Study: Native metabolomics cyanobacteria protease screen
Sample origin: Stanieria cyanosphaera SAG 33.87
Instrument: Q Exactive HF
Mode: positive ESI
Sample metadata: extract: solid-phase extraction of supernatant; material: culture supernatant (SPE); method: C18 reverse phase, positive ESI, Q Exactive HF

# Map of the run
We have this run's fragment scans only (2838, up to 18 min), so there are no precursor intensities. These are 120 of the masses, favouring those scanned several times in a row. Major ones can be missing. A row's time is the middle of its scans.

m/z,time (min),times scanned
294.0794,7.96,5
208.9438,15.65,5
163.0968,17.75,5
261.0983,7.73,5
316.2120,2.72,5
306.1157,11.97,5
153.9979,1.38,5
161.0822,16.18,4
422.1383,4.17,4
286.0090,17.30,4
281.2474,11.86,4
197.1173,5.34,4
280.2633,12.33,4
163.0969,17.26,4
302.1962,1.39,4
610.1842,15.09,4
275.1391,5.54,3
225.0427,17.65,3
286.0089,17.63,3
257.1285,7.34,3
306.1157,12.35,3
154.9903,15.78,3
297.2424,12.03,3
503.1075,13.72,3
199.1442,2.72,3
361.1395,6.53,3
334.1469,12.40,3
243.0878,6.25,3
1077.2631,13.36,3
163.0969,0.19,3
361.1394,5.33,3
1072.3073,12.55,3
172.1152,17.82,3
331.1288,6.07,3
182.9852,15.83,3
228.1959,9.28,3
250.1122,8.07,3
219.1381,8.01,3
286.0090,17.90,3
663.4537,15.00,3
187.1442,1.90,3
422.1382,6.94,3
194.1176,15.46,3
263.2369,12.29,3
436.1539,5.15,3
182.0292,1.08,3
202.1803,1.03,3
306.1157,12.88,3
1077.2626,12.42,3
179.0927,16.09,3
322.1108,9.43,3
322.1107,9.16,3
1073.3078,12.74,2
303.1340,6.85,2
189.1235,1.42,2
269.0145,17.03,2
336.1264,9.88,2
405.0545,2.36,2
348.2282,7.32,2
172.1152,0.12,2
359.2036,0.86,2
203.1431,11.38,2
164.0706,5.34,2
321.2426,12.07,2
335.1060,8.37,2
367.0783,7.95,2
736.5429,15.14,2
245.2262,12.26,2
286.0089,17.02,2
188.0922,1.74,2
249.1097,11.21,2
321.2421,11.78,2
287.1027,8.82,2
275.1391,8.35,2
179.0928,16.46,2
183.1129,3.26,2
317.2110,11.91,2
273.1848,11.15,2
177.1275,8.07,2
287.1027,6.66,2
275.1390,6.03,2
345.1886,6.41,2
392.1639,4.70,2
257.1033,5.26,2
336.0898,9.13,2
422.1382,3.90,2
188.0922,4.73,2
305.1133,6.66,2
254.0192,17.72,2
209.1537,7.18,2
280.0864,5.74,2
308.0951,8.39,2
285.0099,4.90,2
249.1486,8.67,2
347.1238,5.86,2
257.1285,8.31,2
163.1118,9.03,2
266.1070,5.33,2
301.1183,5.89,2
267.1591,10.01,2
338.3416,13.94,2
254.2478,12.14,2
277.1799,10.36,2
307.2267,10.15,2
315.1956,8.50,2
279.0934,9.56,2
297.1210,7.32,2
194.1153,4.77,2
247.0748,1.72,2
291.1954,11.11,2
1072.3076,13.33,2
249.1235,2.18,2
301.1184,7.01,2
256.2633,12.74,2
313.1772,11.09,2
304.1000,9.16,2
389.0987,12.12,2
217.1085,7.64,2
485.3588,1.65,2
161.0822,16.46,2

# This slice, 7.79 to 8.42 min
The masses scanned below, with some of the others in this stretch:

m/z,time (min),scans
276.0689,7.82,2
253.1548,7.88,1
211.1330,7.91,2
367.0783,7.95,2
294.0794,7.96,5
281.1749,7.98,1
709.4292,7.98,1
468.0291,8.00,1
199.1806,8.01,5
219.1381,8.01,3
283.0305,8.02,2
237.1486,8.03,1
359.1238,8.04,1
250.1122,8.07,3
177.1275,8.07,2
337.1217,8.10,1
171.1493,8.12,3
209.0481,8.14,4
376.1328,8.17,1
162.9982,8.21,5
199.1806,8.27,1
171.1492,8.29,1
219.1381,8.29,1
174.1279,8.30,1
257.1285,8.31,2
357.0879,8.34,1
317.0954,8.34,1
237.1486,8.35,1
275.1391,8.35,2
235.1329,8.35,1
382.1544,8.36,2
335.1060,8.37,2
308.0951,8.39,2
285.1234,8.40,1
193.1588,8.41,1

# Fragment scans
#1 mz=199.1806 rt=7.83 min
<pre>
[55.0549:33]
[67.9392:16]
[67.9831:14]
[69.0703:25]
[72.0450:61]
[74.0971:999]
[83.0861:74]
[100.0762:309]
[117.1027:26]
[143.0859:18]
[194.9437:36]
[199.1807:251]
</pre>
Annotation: Assigned product ions: 100.0762 C5H10NO+, 83.0861 C6H11+, 74.0971 C4H12N+. C11H23N2O+; most likely C11H22N2O as [M+H]+. No structure assigned. Class: Organic carbonic acids and derivatives.
Possible structures for C11H22N2O [M+H]+ (probability):
3-cyclohexyl-1,1-diethylurea, CCN(CC)C(=O)NC1CCCCC1 20%
none of these 80%

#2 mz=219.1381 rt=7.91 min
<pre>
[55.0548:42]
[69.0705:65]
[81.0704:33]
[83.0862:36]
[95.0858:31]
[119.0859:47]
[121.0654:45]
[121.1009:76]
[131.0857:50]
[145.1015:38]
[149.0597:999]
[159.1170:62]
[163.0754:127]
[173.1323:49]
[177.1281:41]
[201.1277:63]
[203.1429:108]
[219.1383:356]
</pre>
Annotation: Fragments: 163.0754 C10H11O2+, 149.0597 C9H9O2+. Ion formula C14H19O2+; adduct and structure open.

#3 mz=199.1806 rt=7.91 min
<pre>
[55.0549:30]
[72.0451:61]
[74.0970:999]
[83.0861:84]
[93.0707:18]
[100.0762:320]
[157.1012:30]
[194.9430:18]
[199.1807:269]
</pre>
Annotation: Assigned product ions: 100.0762 C5H10NO+, 83.0861 C6H11+, 74.0970 C4H12N+. C11H23N2O+; most likely C11H22N2O as [M+H]+. No structure assigned. Class: Organic carbonic acids and derivatives.
Possible structures for C11H22N2O [M+H]+ (probability):
3-cyclohexyl-1,1-diethylurea, CCN(CC)C(=O)NC1CCCCC1 20%
none of these 80%

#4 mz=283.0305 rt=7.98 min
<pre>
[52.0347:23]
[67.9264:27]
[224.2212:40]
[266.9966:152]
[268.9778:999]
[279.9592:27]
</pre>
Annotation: Reads as inorganic or metal-containing ion.

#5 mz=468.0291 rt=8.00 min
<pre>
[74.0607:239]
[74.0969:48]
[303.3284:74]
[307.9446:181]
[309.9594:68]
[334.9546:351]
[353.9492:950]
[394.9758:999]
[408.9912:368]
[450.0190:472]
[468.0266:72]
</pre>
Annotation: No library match. No formula scored well. Mass differences fit H2O to 450.0190. By mass alone: 74.0607 C3H8NO+.

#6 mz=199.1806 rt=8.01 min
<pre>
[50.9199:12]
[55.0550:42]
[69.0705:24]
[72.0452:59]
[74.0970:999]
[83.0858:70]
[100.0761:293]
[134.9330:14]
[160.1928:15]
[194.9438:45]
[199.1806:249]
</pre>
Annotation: Assigned product ions: 100.0761 C5H10NO+, 83.0858 C6H11+, 74.0970 C4H12N+, 72.0452 C3H6NO+, 55.0550 C4H7+. C11H23N2O+; most likely C11H22N2O as [M+H]+. No structure assigned. Class: Organic carbonic acids and derivatives.
Possible structures for C11H22N2O [M+H]+ (probability):
3-cyclohexyl-1,1-diethylurea, CCN(CC)C(=O)NC1CCCCC1 20%
none of these 80%

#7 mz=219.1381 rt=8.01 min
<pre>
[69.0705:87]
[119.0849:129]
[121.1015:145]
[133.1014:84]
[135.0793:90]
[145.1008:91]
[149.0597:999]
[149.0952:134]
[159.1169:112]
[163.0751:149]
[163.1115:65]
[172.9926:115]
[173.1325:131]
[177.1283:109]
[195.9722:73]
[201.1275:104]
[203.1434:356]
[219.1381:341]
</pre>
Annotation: Assigned product ions: 163.0751 C10H11O2+, 149.0597 C9H9O2+, 121.1015 C9H13+. Ion formula C14H19O2+; adduct and structure open.

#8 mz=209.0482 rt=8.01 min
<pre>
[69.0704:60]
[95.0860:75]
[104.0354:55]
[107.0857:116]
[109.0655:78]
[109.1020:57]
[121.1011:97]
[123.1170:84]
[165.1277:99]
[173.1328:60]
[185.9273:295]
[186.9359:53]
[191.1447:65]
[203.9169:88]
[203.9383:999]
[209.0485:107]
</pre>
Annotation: Reads as inorganic or metal-containing ion. This scan alone may not settle the call.

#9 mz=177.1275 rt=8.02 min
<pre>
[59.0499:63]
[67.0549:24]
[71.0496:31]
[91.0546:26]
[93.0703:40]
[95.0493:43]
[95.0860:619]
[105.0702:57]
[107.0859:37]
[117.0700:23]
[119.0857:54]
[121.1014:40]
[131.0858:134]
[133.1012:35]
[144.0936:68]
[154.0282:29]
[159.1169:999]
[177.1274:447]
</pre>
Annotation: Fragments: 159.1169 C12H15+, 95.0860 C7H11+. Ion formula C12H17O+; adduct and structure open.

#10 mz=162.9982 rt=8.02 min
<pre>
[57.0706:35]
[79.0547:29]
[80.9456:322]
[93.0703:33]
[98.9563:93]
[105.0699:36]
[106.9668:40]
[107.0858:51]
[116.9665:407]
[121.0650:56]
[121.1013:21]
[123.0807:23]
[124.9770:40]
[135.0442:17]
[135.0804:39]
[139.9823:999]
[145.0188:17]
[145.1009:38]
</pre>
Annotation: Reads as inorganic or metal-containing ion.

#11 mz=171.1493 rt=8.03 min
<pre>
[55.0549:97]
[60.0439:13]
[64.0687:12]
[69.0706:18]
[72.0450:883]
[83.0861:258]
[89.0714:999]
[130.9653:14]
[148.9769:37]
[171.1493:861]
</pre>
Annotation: C9H19N2O+; most likely C9H18N2O as [M+H]+. No structure assigned.
Possible structures for C9H18N2O [M+H]+ (probability):
3-Cyclohexyl-1,1-dimethylurea, CN(C)C(=O)NC1CCCCC1 28%
none of these 72%

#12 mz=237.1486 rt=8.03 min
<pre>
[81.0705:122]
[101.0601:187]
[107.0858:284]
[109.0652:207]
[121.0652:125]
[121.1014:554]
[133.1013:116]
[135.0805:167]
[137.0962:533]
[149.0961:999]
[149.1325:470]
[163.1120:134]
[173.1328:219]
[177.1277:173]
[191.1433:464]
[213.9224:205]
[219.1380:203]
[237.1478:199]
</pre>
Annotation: Assigned ions: 149.1325 C11H17+, 149.0961 C10H13O+, 137.0962 C9H13O+, 121.1014 C9H13+. Ion formula C14H21O3+; adduct and structure open.

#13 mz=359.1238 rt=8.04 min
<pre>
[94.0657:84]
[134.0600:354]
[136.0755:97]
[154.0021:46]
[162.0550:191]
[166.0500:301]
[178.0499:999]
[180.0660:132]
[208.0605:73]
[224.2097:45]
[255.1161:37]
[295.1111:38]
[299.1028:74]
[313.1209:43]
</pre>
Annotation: C18H19N2O6+; most likely C18H18N2O6 as [M+H]+. No structure assigned.

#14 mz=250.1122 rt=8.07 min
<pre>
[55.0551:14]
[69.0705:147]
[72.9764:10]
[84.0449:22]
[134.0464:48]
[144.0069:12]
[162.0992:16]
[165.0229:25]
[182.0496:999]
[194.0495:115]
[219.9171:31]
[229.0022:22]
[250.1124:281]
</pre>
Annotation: Assigned product ions: 182.0496 C6H8N5S+, 69.0705 C5H9+. Tentatively N-(3-methylbut-2-enyl)-2-methylsulfanyl-7H-purin-6-amine, CSc1nc(NCC=C(C)C)c2[nH]cnc2n1 (C11H15N5S, [M+H]+).
Possible structures for C11H15N5S [M+H]+ (probability):
N-(3-methylbut-2-enyl)-2-methylsulfanyl-7H-purin-6-amine, CSc1nc(NCC=C(C)C)c2[nH]cnc2n1 61%
none of these 39%

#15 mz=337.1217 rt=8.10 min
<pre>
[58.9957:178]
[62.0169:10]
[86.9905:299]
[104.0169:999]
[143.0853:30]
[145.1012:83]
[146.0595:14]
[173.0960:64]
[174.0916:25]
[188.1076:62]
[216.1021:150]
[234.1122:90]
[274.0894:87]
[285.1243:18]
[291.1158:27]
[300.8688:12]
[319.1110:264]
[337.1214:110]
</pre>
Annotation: Fragment formulas: 319.1110 C16H19N2O3S+, 104.0169 C3H6NOS+, 86.9905 C3H3OS+. Best ion formula, uncertain: C16H21N2O4S+.

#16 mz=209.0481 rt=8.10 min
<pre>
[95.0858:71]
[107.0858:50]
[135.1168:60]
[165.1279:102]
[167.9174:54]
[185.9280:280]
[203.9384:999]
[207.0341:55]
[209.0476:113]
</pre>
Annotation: Reads as inorganic or metal-containing ion.

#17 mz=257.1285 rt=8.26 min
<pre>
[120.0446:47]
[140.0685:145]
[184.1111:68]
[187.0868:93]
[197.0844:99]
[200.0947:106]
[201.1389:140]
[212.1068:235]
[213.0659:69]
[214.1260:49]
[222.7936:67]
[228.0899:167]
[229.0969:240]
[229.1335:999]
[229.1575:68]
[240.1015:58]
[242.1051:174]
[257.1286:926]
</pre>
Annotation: Fragment formulas: 229.1335 C14H17N2O+, 229.0969 C13H13N2O2+. Ion formula C15H17N2O2+; adduct and structure open.

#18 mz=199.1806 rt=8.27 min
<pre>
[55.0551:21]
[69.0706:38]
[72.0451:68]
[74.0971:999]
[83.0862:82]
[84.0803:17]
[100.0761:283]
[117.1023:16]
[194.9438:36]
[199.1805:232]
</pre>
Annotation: C11H23N2O+; most likely C11H22N2O as [M+H]+. No structure assigned. Class: Organic carbonic acids and derivatives.
Possible structures for C11H22N2O [M+H]+ (probability):
3-cyclohexyl-1,1-diethylurea, CCN(CC)C(=O)NC1CCCCC1 20%
none of these 80%

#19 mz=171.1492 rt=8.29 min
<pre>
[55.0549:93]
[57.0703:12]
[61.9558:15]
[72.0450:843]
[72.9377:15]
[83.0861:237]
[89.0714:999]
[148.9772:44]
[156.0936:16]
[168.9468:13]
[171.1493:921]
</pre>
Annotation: Peaks explained: 89.0714 C3H9N2O+, 83.0861 C6H11+, 72.0450 C3H6NO+. C9H19N2O+; most likely C9H18N2O as [M+H]+. No structure assigned.
Possible structures for C9H18N2O [M+H]+ (probability):
3-Cyclohexyl-1,1-dimethylurea, CN(C)C(=O)NC1CCCCC1 28%
none of these 72%

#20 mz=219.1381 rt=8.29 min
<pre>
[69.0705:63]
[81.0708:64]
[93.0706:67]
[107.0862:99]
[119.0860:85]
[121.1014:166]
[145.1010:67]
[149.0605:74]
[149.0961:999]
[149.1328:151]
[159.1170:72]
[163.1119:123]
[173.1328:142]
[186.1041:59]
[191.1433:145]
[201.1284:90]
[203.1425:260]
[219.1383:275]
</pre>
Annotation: Fragments: 191.1433 C13H19O+, 149.1328 C11H17+, 149.0961 C10H13O+, 121.1014 C9H13+. Ion formula C14H19O2+; adduct and structure open.

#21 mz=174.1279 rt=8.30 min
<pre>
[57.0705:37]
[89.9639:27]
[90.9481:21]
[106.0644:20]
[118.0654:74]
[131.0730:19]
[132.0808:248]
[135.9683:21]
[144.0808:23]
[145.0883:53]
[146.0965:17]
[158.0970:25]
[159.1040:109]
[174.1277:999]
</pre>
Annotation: Fragment formulas: 132.0808 C9H10N+, 118.0654 C8H8N+, 57.0705 C4H9+. Tentatively 2,2,4-Trimethyl-1,2-dihydroquinoline, CC1=CC(C)(C)Nc2ccccc21 (C12H15N, [M+H]+).
Possible structures for C12H15N [M+H]+ (probability):
2,2,4-Trimethyl-1,2-dihydroquinoline, CC1=CC(C)(C)Nc2ccccc21 62%
3-tert-butyl-1H-indole, CC(C)(C)c1c[nH]c2ccccc12 6%
2-tert-butyl-3H-indole, CC(C)(C)C1=Nc2ccccc2C1 4%
none of these 28%

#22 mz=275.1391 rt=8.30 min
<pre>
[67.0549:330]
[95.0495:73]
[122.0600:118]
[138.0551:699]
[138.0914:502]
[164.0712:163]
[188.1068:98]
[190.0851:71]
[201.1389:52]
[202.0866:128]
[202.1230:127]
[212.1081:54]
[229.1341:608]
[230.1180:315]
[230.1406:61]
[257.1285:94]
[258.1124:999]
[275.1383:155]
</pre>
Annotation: Assigned ions: 258.1124 C15H16NO3+, 229.1341 C14H17N2O+, 138.0551 C7H8NO2+. Ion formula C15H19N2O3+; adduct and structure open.

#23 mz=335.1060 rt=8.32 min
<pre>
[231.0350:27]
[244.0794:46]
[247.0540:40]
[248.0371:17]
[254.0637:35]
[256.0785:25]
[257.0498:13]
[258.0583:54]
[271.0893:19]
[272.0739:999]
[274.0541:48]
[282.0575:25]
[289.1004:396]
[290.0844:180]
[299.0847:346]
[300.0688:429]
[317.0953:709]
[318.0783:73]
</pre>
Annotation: Assigned ions: 317.0953 C16H17N2O3S+, 300.0688 C16H14NO3S+, 272.0739 C15H14NO2S+. C16H19N2O4S+; most likely C16H18N2O4S as [M+H]+. No structure assigned.

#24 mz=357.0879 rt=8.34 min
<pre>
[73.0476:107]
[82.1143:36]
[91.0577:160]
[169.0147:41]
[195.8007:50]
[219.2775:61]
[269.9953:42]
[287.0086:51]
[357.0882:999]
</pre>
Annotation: Appears at about the same time as scan 23, and the two masses fit one molecule, C16H18N2O4S, as [M+H]+ there and [M+Na]+ here. That would make the ion C16H18N2NaO4S+.

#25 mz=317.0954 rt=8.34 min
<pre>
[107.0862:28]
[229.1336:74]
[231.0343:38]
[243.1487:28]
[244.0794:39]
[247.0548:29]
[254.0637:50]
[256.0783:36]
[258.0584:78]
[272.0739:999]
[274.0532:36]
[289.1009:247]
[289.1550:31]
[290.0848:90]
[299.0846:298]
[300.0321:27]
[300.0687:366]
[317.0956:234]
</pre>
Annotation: Elutes with scan 23, and the two masses fit one molecule, C16H18N2O4S, as [M+H]+ there and [M+H-H2O]+ here. That would make the ion C16H17N2O3S+.

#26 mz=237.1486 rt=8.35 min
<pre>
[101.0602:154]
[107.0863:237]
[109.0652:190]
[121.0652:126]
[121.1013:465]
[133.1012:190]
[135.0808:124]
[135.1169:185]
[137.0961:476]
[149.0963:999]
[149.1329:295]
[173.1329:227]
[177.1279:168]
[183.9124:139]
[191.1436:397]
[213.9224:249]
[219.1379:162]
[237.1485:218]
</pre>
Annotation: Fragment formulas: 149.0963 C10H13O+, 137.0961 C9H13O+, 121.1013 C9H13+. Ion formula C14H21O3+; adduct and structure open.

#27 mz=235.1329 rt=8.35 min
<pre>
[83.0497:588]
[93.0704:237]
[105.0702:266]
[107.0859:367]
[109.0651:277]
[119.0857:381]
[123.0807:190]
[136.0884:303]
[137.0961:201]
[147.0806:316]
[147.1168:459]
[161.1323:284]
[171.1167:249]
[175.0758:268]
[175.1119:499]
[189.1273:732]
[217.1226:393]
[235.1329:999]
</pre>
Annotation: Assigned product ions: 189.1273 C13H17O+, 83.0497 C5H7O+. Ion formula C14H19O3+; adduct and structure open.

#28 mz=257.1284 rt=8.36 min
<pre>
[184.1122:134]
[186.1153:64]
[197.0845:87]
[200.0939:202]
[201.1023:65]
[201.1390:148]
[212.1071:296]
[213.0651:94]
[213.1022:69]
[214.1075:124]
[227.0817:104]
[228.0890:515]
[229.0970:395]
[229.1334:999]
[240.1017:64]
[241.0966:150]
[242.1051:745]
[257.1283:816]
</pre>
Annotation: Assigned ions: 229.1334 C14H17N2O+, 229.0970 C13H13N2O2+, 212.1071 C14H14NO+. Ion formula C15H17N2O2+; adduct and structure open. Possibly formed in the source.

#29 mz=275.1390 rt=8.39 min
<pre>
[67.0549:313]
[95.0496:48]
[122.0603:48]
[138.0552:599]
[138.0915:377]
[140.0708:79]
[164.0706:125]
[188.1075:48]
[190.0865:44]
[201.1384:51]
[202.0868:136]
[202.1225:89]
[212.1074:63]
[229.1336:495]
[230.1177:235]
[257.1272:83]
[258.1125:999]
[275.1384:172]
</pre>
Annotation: Peaks explained: 258.1125 C15H16NO3+, 229.1336 C14H17N2O+, 138.0915 C8H12NO+, 138.0552 C7H8NO2+. Ion formula C15H19N2O3+; adduct and structure open.

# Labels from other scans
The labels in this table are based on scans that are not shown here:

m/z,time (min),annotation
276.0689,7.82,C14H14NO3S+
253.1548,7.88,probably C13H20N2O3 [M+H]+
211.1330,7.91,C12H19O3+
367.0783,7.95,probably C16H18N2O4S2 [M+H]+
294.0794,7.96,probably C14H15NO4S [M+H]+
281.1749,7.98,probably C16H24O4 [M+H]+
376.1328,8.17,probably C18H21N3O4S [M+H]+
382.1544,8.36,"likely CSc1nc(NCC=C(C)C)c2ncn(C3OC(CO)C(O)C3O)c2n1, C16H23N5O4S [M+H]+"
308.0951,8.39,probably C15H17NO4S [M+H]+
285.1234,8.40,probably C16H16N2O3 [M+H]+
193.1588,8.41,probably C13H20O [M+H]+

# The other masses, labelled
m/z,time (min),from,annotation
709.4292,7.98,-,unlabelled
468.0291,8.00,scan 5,unlabelled
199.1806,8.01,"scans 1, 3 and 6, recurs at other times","probably C11H22N2O [M+H]+ (perhaps background, or a peak's tail)"
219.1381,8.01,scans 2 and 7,C14H19O2+
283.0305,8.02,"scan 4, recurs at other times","probably an inorganic or metal-containing ion (perhaps background, or a peak's tail)"
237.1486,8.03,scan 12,C14H21O3+
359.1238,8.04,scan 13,probably C18H18N2O6 [M+H]+
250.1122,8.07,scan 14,"tentatively N-(3-methylbut-2-enyl)-2-methylsulfanyl-7H-purin-6-amine, C11H15N5S [M+H]+"
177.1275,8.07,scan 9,C12H17O+
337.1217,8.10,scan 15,tentatively C16H21N2O4S+
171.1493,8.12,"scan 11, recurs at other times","probably C9H18N2O [M+H]+ (perhaps background, or a peak's tail)"
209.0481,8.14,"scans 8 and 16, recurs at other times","probably an inorganic or metal-containing ion (perhaps background, or a peak's tail)"
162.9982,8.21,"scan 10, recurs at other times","probably an inorganic or metal-containing ion (perhaps background, or a peak's tail)"
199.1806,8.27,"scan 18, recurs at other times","probably C11H22N2O [M+H]+ (perhaps background, or a peak's tail)"
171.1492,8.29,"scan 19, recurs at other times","probably C9H18N2O [M+H]+ (perhaps background, or a peak's tail)"
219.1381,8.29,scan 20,C14H19O2+
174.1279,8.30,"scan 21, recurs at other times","tentatively 2,2,4-Trimethyl-1,2-dihydroquinoline, C12H15N [M+H]+, usually a lab contaminant (perhaps background, or a peak's tail)"
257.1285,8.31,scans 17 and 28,C15H17N2O2+
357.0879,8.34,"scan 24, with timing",probably [M+Na]+ of the molecule that gives 335.1060 (C16H18N2O4S)
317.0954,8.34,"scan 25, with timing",probably [M+H-H2O]+ of the molecule that gives 335.1060 (C16H18N2O4S)
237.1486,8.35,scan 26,C14H21O3+
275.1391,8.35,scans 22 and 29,C15H19N2O3+
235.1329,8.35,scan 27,C14H19O3+
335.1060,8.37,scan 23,probably C16H18N2O4S [M+H]+

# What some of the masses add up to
- At 8.37 min, 3 masses probably come from one molecule, C16H18N2O4S: 335.1060 [M+H]+, 357.0879 [M+Na]+ and 317.0954 [M+H-H2O]+.